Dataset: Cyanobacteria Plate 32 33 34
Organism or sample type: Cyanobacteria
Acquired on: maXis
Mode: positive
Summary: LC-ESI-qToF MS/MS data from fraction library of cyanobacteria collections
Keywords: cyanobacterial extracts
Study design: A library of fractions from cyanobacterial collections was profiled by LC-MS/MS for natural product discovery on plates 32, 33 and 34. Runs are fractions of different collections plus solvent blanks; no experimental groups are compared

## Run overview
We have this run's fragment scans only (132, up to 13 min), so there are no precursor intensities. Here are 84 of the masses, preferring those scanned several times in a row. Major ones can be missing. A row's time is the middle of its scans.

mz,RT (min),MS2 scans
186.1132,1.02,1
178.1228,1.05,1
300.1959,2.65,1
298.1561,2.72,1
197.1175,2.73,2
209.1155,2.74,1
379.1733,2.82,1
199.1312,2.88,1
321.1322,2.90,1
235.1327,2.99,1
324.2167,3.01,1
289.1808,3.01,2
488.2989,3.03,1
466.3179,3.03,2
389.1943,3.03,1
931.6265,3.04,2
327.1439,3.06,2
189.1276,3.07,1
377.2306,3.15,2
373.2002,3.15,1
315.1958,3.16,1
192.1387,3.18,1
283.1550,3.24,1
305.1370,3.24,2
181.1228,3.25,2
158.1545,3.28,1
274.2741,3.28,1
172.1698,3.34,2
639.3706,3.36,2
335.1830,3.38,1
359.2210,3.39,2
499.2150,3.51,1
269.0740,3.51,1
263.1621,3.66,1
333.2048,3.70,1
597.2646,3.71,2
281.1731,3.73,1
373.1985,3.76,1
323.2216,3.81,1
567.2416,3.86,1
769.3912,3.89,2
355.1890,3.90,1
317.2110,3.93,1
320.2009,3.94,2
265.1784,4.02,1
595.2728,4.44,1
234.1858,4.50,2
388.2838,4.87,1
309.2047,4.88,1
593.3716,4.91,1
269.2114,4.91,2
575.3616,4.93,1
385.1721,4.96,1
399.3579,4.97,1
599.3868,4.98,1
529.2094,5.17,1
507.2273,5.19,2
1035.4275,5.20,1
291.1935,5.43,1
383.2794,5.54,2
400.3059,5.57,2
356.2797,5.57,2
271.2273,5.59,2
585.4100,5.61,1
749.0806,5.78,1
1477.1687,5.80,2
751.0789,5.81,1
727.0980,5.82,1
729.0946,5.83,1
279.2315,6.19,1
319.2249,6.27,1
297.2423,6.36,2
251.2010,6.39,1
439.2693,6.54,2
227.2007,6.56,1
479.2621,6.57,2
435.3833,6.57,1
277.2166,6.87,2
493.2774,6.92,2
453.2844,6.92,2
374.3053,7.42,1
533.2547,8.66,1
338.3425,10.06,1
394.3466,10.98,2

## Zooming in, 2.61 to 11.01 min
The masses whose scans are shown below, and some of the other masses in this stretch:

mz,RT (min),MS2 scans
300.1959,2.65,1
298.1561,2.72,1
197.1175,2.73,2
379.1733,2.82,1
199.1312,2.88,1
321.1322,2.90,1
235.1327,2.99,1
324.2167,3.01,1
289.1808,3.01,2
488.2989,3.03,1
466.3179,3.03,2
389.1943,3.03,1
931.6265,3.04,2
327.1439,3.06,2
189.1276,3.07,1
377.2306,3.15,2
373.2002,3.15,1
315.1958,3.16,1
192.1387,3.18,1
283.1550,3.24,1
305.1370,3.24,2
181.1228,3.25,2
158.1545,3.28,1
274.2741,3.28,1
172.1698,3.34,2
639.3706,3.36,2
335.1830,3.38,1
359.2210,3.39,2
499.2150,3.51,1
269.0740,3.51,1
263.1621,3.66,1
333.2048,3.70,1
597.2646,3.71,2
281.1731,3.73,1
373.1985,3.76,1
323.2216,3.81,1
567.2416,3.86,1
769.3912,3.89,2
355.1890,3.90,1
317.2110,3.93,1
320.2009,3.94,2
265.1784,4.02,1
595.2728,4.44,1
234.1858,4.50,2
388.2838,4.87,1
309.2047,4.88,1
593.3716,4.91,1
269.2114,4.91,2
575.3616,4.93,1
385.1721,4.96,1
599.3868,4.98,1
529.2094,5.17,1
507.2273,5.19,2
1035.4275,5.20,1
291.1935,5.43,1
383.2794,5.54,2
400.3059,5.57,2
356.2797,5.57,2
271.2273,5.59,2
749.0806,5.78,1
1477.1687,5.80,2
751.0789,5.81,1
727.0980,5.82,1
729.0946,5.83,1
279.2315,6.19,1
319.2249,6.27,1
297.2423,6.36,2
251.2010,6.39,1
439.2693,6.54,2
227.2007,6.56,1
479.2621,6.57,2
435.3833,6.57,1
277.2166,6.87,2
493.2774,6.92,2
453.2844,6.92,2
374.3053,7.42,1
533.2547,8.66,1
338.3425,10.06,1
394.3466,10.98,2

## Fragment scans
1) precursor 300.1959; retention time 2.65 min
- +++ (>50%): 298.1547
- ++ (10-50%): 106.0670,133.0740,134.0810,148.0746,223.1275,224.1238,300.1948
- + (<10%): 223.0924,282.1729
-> Best ion formula, uncertain: C19H26NO2+. A better scan would help confirm this. Some main peaks are unassigned, so the spectrum may be mixed.

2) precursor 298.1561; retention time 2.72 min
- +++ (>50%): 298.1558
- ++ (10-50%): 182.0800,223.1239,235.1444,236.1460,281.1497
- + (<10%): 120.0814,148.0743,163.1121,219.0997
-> Best ion formula, uncertain: C17H20N3O2+.

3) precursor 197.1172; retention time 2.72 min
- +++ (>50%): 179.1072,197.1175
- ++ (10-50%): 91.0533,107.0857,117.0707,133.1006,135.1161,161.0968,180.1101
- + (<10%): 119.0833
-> Likely Loliolide, CC1(C)CC(O)CC2(C)OC(=O)C=C12 (C11H16O3, [M+H]+).
Chance of each structure for C11H16O3 [M+H]+:
- Loliolide, CC1(C)CC(O)CC2(C)OC(=O)C=C12 0.81
- other 0.19
Peaks:
- 197.1175 = precursor
- 179.1072 = C11H15O2+
- 161.0968 = C11H13O+
- 135.1161 = C10H15+
- 133.1006 = C10H13+
- 117.0707 = C9H9+
- 107.0857 = C8H11+
- 91.0533 = C7H7+

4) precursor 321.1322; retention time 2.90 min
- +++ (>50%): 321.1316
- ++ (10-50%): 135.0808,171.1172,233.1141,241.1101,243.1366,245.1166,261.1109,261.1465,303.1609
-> Best ion formula, uncertain: C15H22NaO6+. A better scan would help confirm this.

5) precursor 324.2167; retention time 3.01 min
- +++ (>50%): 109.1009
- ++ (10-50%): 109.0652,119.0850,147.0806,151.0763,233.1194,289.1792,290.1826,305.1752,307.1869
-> Ion formula C18H30NO4+; adduct and structure open.
Peaks:
- 289.1792 = C18H25O3+
- 151.0763 = C9H11O2+
- 147.0806 = C10H11O+
- 119.0850 = C9H11+
- 109.1009 = C8H13+
- 109.0652 = C7H9O+

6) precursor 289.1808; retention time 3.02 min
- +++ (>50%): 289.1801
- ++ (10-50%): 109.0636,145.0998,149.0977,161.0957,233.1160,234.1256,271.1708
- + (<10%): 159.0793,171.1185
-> Ion formula C18H25O3+; adduct and structure open.
Peaks:
- 289.1801 = precursor
- 271.1708 = C18H23O2+
- 234.1256 = C14H18O3+•
- 233.1160 = C14H17O3+
- 161.0957 = C11H13O+
- 159.0793 = C11H11O+

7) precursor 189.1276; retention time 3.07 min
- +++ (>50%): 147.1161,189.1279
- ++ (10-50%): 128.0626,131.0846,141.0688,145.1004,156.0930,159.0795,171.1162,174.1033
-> Ion formula C13H17O+; adduct and structure open.
Peaks:
- 189.1279 = precursor
- 174.1033 = C12H14O+•
- 171.1162 = C13H15+
- 159.0795 = C11H11O+
- 156.0930 = C12H12+•
- 147.1161 = C11H15+
- 145.1004 = C11H13+
- 141.0688 = C11H9+
- 131.0846 = C10H11+
- 128.0626 = C10H8+•

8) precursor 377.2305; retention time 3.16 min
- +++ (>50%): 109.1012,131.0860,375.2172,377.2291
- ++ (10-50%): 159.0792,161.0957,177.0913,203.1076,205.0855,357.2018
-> Best ion formula, uncertain: C20H34NaO5+.
Peaks:
- 377.2291 = precursor
- 205.0855 = C12H13O3+
- 203.1076 = C13H15O2+
- 177.0913 = C11H13O2+
- 161.0957 = C11H13O+
- 131.0860 = C10H11+
- 109.1012 = C8H13+

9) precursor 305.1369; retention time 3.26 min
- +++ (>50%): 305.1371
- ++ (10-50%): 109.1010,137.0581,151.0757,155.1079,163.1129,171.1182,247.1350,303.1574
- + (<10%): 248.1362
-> Ion formula C15H22NaO5+; adduct and structure open. A better scan would help confirm this.

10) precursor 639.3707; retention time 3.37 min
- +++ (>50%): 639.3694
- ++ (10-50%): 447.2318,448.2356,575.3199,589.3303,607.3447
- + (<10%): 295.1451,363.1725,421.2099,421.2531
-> Losses from the precursor: CH4O to 607.3447. Formula: undetermined. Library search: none.

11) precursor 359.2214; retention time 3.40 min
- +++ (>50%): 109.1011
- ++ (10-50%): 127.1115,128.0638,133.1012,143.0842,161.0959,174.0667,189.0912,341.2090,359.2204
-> C22H31O4+; most likely C22H30O4 as [M+H]+. No structure assigned.
Chance of each structure for C22H30O4 [M+H]+:
- CC(C=CC=C(C)C(=O)CC12OC1(C)CC(O)CC2(C)C)=CC=CC=O (in silico) 0.11
- other 0.89
Peaks:
- 359.2204 = precursor
- 341.2090 = C22H29O3+
- 189.0912 = C12H13O2+
- 174.0667 = C11H10O2+•
- 161.0959 = C11H13O+
- 133.1012 = C10H13+
- 127.1115 = C8H15O+
- 109.1011 = C8H13+

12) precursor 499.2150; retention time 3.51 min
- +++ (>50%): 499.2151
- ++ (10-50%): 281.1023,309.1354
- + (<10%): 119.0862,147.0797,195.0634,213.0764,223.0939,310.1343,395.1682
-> C22H36NaO11+; most likely C22H36O11 as [M+Na]+. No structure assigned. Likely class: Carboxylic acids and derivatives.
Chance of each structure for C22H36O11 [M+Na]+:
- CCOC(=O)CC(C)OC(=O)CC(C)OC(=O)CC(C)OC(=O)CC(C)OC(=O)CC(C)O (in silico) 0.20
- other 0.80
Peaks:
- 499.2151 = precursor
- 281.1023 = C14H17O6+
- 223.0939 = C10H16NaO4+
- 213.0764 = C10H13O5+
- 195.0634 = C8H12NaO4+
- 147.0797 = C10H11O+
- 119.0862 = C9H11+

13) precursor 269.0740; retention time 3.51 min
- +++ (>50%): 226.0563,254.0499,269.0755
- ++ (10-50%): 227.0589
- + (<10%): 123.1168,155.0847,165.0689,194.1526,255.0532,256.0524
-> C15H13N2OS+; most likely C15H12N2OS as [M+H]+. No structure assigned.
Peaks:
- 269.0755 = precursor
- 254.0499 = C14H10N2OS+•
- 226.0563 = C13H10N2S+•
- 165.0689 = C13H9+
- 155.0847 = C12H11+

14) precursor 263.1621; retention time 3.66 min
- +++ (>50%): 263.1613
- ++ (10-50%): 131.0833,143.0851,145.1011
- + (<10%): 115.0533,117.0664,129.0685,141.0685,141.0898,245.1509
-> Best ion formula, uncertain: C14H24NaO3+.
Peaks:
- 263.1613 = precursor
- 245.1509 = C14H22NaO2+
- 145.1011 = C11H13+
- 143.0851 = C11H11+
- 115.0533 = C9H7+

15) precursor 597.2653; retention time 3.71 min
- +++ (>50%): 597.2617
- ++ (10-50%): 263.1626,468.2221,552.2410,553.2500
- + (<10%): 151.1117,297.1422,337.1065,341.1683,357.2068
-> Losses from the precursor: CH3NO to 552.2410, C5H7NO3 to 468.2221. Formula: undetermined. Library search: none.

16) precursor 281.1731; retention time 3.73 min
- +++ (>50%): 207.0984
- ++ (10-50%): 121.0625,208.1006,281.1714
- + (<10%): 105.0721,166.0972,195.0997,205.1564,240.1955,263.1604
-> Best ion formula, uncertain: C14H26NaO4+. A better scan would help confirm this.
Chance of each structure for C14H26O4 [M+Na]+:
- Valproate pivoxil, CCCC(CCC)C(=O)OCOC(=O)C(C)(C)C 0.17
- other 0.83
Peaks:
- 281.1714 = precursor
- 263.1604 = C14H24NaO3+
- 207.0984 = C10H16NaO3+
- 205.1564 = C12H22NaO+
- 195.0997 = C9H16NaO3+
- 121.0625 = C6H10NaO+

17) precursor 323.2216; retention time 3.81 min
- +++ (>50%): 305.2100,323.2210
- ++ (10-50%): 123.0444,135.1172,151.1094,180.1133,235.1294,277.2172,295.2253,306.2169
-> C19H31O4+; most likely C19H30O4 as [M+H]+. No structure assigned.
Peaks:
- 323.2210 = precursor
- 306.2169 = C19H30O3+•
- 305.2100 = C19H29O3+
- 295.2253 = C18H31O3+
- 277.2172 = C18H29O2+
- 180.1133 = C11H16O2+•
- 135.1172 = C10H15+
- 123.0444 = C7H7O2+

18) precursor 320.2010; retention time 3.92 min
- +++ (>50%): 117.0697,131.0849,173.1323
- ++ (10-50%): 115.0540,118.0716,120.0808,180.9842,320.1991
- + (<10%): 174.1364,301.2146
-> C22H26NO+; most likely C22H25NO as [M+H]+. No structure assigned.
Peaks:
- 320.1991 = precursor
- 173.1323 = C13H17+
- 131.0849 = C10H11+
- 120.0808 = C8H10N+
- 117.0697 = C9H9+
- 115.0540 = C9H7+

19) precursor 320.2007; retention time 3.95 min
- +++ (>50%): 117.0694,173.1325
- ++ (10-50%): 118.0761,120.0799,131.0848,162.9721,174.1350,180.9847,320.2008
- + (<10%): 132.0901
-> Low-mass fragments fit 173.1325 C13H17+, 131.0848 C10H11+, 117.0694 C9H9+. Formula: undetermined. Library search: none.

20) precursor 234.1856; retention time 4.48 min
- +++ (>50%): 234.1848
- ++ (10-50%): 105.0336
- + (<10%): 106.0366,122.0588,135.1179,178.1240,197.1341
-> Ion formula C15H24NO+; adduct and structure open. A better scan would help confirm this.

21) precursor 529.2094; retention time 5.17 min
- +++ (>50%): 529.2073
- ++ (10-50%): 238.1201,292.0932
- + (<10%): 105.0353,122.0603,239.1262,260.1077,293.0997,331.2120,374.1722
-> Best structure, with high confidence: Asperphenamate, O=C(NC(COC(=O)C(Cc1ccccc1)NC(=O)c1ccccc1)Cc1ccccc1)c1ccccc1 (C32H30N2O4, [M+Na]+).
Chance of each structure for C32H30N2O4 [M+Na]+:
- Asperphenamate, O=C(NC(COC(=O)C(Cc1ccccc1)NC(=O)c1ccccc1)Cc1ccccc1)c1ccccc1 0.96
- other 0.04
Peaks:
- 529.2073 = precursor
- 374.1722 = C22H25NNaO3+
- 292.0932 = C16H15NNaO3+
- 260.1077 = C18H14NO+
- 238.1201 = C14H17NNaO+
- 122.0603 = C7H8NO+ from *NC(=O)c1ccccc1

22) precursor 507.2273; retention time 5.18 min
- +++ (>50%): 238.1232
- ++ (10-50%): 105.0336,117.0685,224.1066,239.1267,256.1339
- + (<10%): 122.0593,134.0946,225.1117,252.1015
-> Elutes with scan 21, and together they fit one molecule, C32H30N2O4, as [M+Na]+ there and [M+H]+ here. Putatively Asperphenamate (C32H30N2O4, [M+H]+): O=C(NC(COC(=O)C(Cc1ccccc1)NC(=O)c1ccccc1)Cc1ccccc1)c1ccccc1.
Peaks:
- 256.1339 = C16H18NO2+
- 252.1015 = C16H14NO2+
- 238.1232 = C16H16NO+ from *CC(Cc1ccccc1)NC(=O)c1ccccc1
- 224.1066 = C15H14NO+ from *C(Cc1ccccc1)NC(=O)c1ccccc1
- 122.0593 = C7H8NO+ from *NC(=O)c1ccccc1
- 105.0336 = C7H5O+ benzoyl

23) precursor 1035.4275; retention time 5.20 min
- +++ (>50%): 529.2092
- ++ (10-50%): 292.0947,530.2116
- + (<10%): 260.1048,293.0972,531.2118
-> Appears at about the same time as scan 21, and together they fit one molecule, C32H30N2O4, as [M+Na]+ there and [2M+Na]+ here. So this ion is probably C64H60N4NaO8+.

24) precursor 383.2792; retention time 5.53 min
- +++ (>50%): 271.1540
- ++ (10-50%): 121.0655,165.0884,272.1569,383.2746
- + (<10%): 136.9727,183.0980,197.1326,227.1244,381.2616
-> [M+H]+ of C22H38O5; best candidate, uncertain: Triton X-45(n=4), CC(C)(C)CC(C)(C)c1ccc(OCCOCCOCCOCCO)cc1.
Chance of each structure for C22H38O5 [M+H]+:
- Triton X-45(n=4), CC(C)(C)CC(C)(C)c1ccc(OCCOCCOCCOCCO)cc1 0.66
- CCCCCC(C)(C)c1ccc(OCCOCCOCCOCCO)cc1 0.04
- other 0.30
Peaks:
- 383.2746 = precursor
- 271.1540 = C14H23O5+
- 197.1326 = C15H17+
- 121.0655 = C8H9O+

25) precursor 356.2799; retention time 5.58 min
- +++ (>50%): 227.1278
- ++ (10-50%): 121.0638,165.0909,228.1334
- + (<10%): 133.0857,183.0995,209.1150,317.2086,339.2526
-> [M+NH4]+ of C20H34O4; best candidate, uncertain: CC(C)(C)CC(C)(C)c1ccc(OCCOCCOCCO)cc1.
Chance of each structure for C20H34O4 [M+NH4]+:
- CC(C)(C)CC(C)(C)c1ccc(OCCOCCOCCO)cc1 0.63
- CCCCCC(C)(C)c1ccc(OCCOCCOCCO)cc1 0.06
- other 0.31
Peaks:
- 339.2526 = C20H35O4+
- 227.1278 = C12H19O4+
- 165.0909 = C10H13O2+
- 121.0638 = C8H9O+

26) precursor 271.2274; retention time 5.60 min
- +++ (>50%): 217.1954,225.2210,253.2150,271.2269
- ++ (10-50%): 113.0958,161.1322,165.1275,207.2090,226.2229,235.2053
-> C16H31O3+; most likely C16H30O3 as [M+H]+. No structure assigned.
Chance of each structure for C16H30O3 [M+H]+:
- 10-keto palmitic acid, CCCCCCC(=O)CCCCCCCCC(=O)O 0.26
- other 0.74
Peaks:
- 271.2269 = precursor
- 253.2150 = C16H29O2+
- 235.2053 = C16H27O+
- 225.2210 = C15H29O+
- 217.1954 = C16H25+
- 113.0958 = C7H13O+

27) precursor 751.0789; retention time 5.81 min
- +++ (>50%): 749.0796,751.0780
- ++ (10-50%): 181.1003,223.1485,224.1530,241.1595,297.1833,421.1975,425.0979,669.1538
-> Formula: undetermined. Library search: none.

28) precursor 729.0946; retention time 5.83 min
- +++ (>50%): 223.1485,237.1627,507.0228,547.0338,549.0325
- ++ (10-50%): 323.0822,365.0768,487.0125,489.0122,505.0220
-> Losses from the precursor: C6H12O6 to 549.0325. Formula: undetermined. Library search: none.

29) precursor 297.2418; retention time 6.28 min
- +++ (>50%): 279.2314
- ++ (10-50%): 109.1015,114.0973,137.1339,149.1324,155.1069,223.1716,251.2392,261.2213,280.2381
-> C18H33O3+; most likely C18H32O3 as [M+H]+. No structure assigned.
Peaks:
- 279.2314 = C18H31O2+
- 261.2213 = C18H29O+
- 155.1069 = C9H15O2+
- 149.1324 = C11H17+
- 109.1015 = C8H13+

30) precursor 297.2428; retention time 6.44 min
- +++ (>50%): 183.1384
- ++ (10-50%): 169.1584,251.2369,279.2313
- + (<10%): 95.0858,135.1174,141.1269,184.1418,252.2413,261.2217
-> Ion formula C18H33O3+; adduct and structure open.
Peaks:
- 279.2313 = C18H31O2+
- 261.2217 = C18H29O+
- 251.2369 = C17H31O+
- 183.1384 = C11H19O2+
- 169.1584 = C11H21O+
- 141.1269 = C9H17O+
- 95.0858 = C7H11+

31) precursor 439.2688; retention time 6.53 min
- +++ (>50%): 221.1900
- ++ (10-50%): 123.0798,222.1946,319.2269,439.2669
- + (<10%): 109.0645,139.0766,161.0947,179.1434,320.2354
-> Best ion formula, uncertain: C24H39O7+.
Peaks:
- 439.2669 = precursor
- 319.2269 = C20H31O3+
- 221.1900 = C15H25O+
- 179.1434 = C12H19O+
- 123.0798 = C8H11O+
- 109.0645 = C7H9O+

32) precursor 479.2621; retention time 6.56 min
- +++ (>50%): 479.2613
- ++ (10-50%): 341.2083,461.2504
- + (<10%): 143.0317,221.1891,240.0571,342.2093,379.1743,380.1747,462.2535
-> C24H40NaO8+; most likely C24H40O8 as [M+Na]+. No structure assigned.
Peaks:
- 479.2613 = precursor
- 461.2504 = C24H38NaO7+
- 379.1743 = C18H28NaO7+
- 341.2083 = C20H30NaO3+
- 221.1891 = C15H25O+
- 143.0317 = C4H8NaO4+

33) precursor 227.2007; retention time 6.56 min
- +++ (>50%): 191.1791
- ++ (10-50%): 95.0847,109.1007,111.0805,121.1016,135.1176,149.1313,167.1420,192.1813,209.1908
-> [M+H]+ of C14H26O2; a weak lead is delta-Tetradecalactone, CCCCCCCCCC1CCCC(=O)O1 or something close to it.
Chance of each structure for C14H26O2 [M+H]+:
- delta-Tetradecalactone, CCCCCCCCCC1CCCC(=O)O1 0.36
- gamma-Tetradecalactone, CCCCCCCCCCC1CCC(=O)O1 0.07
- 8-heptyloxocan-2-one, CCCCCCCC1CCCCCC(=O)O1 0.04
- other 0.53
Peaks:
- 209.1908 = C14H25O+
- 191.1791 = C14H23+
- 167.1420 = C11H19O+
- 149.1313 = C11H17+
- 121.1016 = C9H13+
- 111.0805 = C7H11O+
- 109.1007 = C8H13+
- 95.0847 = C7H11+

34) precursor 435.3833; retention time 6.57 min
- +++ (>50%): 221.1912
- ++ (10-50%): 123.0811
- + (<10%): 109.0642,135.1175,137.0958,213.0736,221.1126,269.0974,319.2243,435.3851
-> Best ion formula, uncertain: C28H51O3+.
Peaks:
- 435.3851 = precursor
- 221.1912 = C15H25O+
- 137.0958 = C9H13O+
- 135.1175 = C10H15+
- 123.0811 = C8H11O+
- 109.0642 = C7H9O+

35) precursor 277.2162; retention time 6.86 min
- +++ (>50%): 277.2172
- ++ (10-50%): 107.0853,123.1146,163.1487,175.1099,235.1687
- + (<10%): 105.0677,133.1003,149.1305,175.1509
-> Ion formula C18H29O2+; adduct and structure open.

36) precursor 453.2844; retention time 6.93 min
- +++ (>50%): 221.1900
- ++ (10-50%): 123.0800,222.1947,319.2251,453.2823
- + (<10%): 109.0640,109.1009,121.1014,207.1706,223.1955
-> Best ion formula, uncertain: C25H41O7+.
Peaks:
- 453.2823 = precursor
- 319.2251 = C20H31O3+
- 221.1900 = C15H25O+
- 123.0800 = C8H11O+
- 109.1009 = C8H13+
- 109.0640 = C7H9O+

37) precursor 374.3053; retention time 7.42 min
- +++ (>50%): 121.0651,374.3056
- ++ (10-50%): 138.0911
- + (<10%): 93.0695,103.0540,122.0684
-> C24H40NO2+; most likely C24H39NO2 as [M+H]+. No structure assigned.
Peaks:
- 374.3056 = precursor
- 138.0911 = C8H12NO+
- 121.0651 = C8H9O+
- 103.0540 = C8H7+
- 93.0695 = C7H9+

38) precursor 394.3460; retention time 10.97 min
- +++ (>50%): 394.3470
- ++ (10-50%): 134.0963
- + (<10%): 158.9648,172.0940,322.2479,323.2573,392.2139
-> Likely DODPA, CC(C)(C)CC(C)(C)c1ccc(Nc2ccc(C(C)(C)CC(C)(C)C)cc2)cc1 (C28H43N, [M+H]+). A better scan would help confirm this.
Chance of each structure for C28H43N [M+H]+:
- DODPA, CC(C)(C)CC(C)(C)c1ccc(Nc2ccc(C(C)(C)CC(C)(C)C)cc2)cc1 0.75
- CCC(C)CC(C)(C)c1ccc(Nc2ccc(C(C)(C)CC(C)(C)C)cc2)cc1 0.06
- other 0.19
Peaks:
- 394.3470 = precursor
- 134.0963 = C9H12N+

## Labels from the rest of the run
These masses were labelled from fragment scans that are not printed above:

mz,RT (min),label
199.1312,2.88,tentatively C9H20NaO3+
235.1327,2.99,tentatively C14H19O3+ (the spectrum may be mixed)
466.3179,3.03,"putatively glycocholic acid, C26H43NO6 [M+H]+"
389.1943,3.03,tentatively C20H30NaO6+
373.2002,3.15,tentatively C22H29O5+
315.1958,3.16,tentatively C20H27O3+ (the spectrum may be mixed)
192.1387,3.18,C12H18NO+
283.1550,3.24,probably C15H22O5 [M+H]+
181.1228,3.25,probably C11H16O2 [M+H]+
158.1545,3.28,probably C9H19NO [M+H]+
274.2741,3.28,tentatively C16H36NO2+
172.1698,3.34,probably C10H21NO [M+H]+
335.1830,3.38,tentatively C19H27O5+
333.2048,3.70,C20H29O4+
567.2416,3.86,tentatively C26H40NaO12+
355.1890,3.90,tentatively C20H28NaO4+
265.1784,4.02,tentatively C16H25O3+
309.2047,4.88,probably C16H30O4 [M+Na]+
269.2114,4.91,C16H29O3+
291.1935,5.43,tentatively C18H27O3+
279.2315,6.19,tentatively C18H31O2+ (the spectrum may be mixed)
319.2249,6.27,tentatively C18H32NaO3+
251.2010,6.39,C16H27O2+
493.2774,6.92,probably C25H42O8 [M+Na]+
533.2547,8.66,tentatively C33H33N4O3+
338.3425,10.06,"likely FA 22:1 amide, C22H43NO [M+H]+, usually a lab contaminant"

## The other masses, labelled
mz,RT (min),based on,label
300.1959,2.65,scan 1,tentatively C19H26NO2+ (the spectrum may be mixed)
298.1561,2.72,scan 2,tentatively C17H20N3O2+
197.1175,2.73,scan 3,"likely Loliolide, C11H16O3 [M+H]+"
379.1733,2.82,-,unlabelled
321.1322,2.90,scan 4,tentatively C15H22NaO6+
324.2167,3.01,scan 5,C18H30NO4+
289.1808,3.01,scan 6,C18H25O3+
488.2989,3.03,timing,probably [M+Na]+ of the molecule that gives 466.3179 (putatively glycocholic acid)
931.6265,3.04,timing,probably [2M+H]+ of the molecule that gives 466.3179 (putatively glycocholic acid)
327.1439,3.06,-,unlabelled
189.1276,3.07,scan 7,C13H17O+
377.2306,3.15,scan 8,tentatively C20H34NaO5+
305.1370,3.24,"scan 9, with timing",probably [M+Na]+ of the molecule that gives 283.1550 (C15H22O5)
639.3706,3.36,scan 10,unlabelled
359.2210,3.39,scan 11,probably C22H30O4 [M+H]+
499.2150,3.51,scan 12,probably C22H36O11 [M+Na]+
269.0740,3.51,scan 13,probably C15H12N2OS [M+H]+
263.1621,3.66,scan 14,tentatively C14H24NaO3+
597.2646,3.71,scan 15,unlabelled
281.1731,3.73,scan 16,tentatively C14H26NaO4+
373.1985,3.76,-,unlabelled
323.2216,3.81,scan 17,probably C19H30O4 [M+H]+
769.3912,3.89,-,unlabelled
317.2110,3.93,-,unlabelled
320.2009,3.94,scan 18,probably C22H25NO [M+H]+
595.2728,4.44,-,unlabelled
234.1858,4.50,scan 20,probably C15H24NO+
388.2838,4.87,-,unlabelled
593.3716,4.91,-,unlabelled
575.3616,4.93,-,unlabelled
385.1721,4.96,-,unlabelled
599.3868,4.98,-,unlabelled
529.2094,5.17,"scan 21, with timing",probably [M+Na]+ of the molecule that gives 507.2273 (putatively Asperphenamate)
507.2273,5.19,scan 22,"putatively Asperphenamate, C32H30N2O4 [M+H]+"
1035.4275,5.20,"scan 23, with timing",probably [2M+Na]+ of the molecule that gives 507.2273 (putatively Asperphenamate)
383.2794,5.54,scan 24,"tentatively Triton X-45(n=4), C22H38O5 [M+H]+, usually a lab contaminant"
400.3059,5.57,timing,"probably [M+NH4]+ of the molecule that gives 383.2794 (tentatively Triton X-45(n=4)), usually a lab contaminant"
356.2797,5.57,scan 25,"tentatively CC(C)(C)CC(C)(C)c1ccc(OCCOCCOCCO)cc1, C20H34O4 [M+NH4]+, usually a lab contaminant"
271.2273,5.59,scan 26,probably C16H30O3 [M+H]+
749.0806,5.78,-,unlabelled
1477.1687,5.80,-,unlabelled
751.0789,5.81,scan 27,unlabelled
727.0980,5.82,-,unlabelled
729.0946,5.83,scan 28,unlabelled
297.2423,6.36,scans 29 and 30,probably C18H32O3 [M+H]+
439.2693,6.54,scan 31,tentatively C24H39O7+
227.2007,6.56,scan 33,"tentatively delta-Tetradecalactone or an isomer, C14H26O2 [M+H]+"
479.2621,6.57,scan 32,probably C24H40O8 [M+Na]+
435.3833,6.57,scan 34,tentatively C28H51O3+
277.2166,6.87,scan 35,probably C18H29O2+
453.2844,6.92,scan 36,tentatively C25H41O7+
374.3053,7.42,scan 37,probably C24H39NO2 [M+H]+
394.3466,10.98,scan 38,"likely DODPA, C28H43N [M+H]+, usually a lab contaminant"

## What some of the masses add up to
- At 3.03 min, 3 masses probably come from one molecule, putatively glycocholic acid (C26H43NO6): 466.3179 [M+H]+, 488.2989 [M+Na]+ and 931.6265 [2M+H]+.
- At 3.24 min, 2 masses probably come from one molecule, C15H22O5: 283.1550 [M+H]+ and 305.1370 [M+Na]+.
- At 5.19 min, 3 masses probably come from one molecule, putatively Asperphenamate (C32H30N2O4): 507.2273 [M+H]+, 529.2094 [M+Na]+ and 1035.4275 [2M+Na]+.
- At 5.54 min, 2 masses probably come from one molecule, tentatively Triton X-45(n=4) (C22H38O5), usually a lab contaminant: 383.2794 [M+H]+ and 400.3059 [M+NH4]+.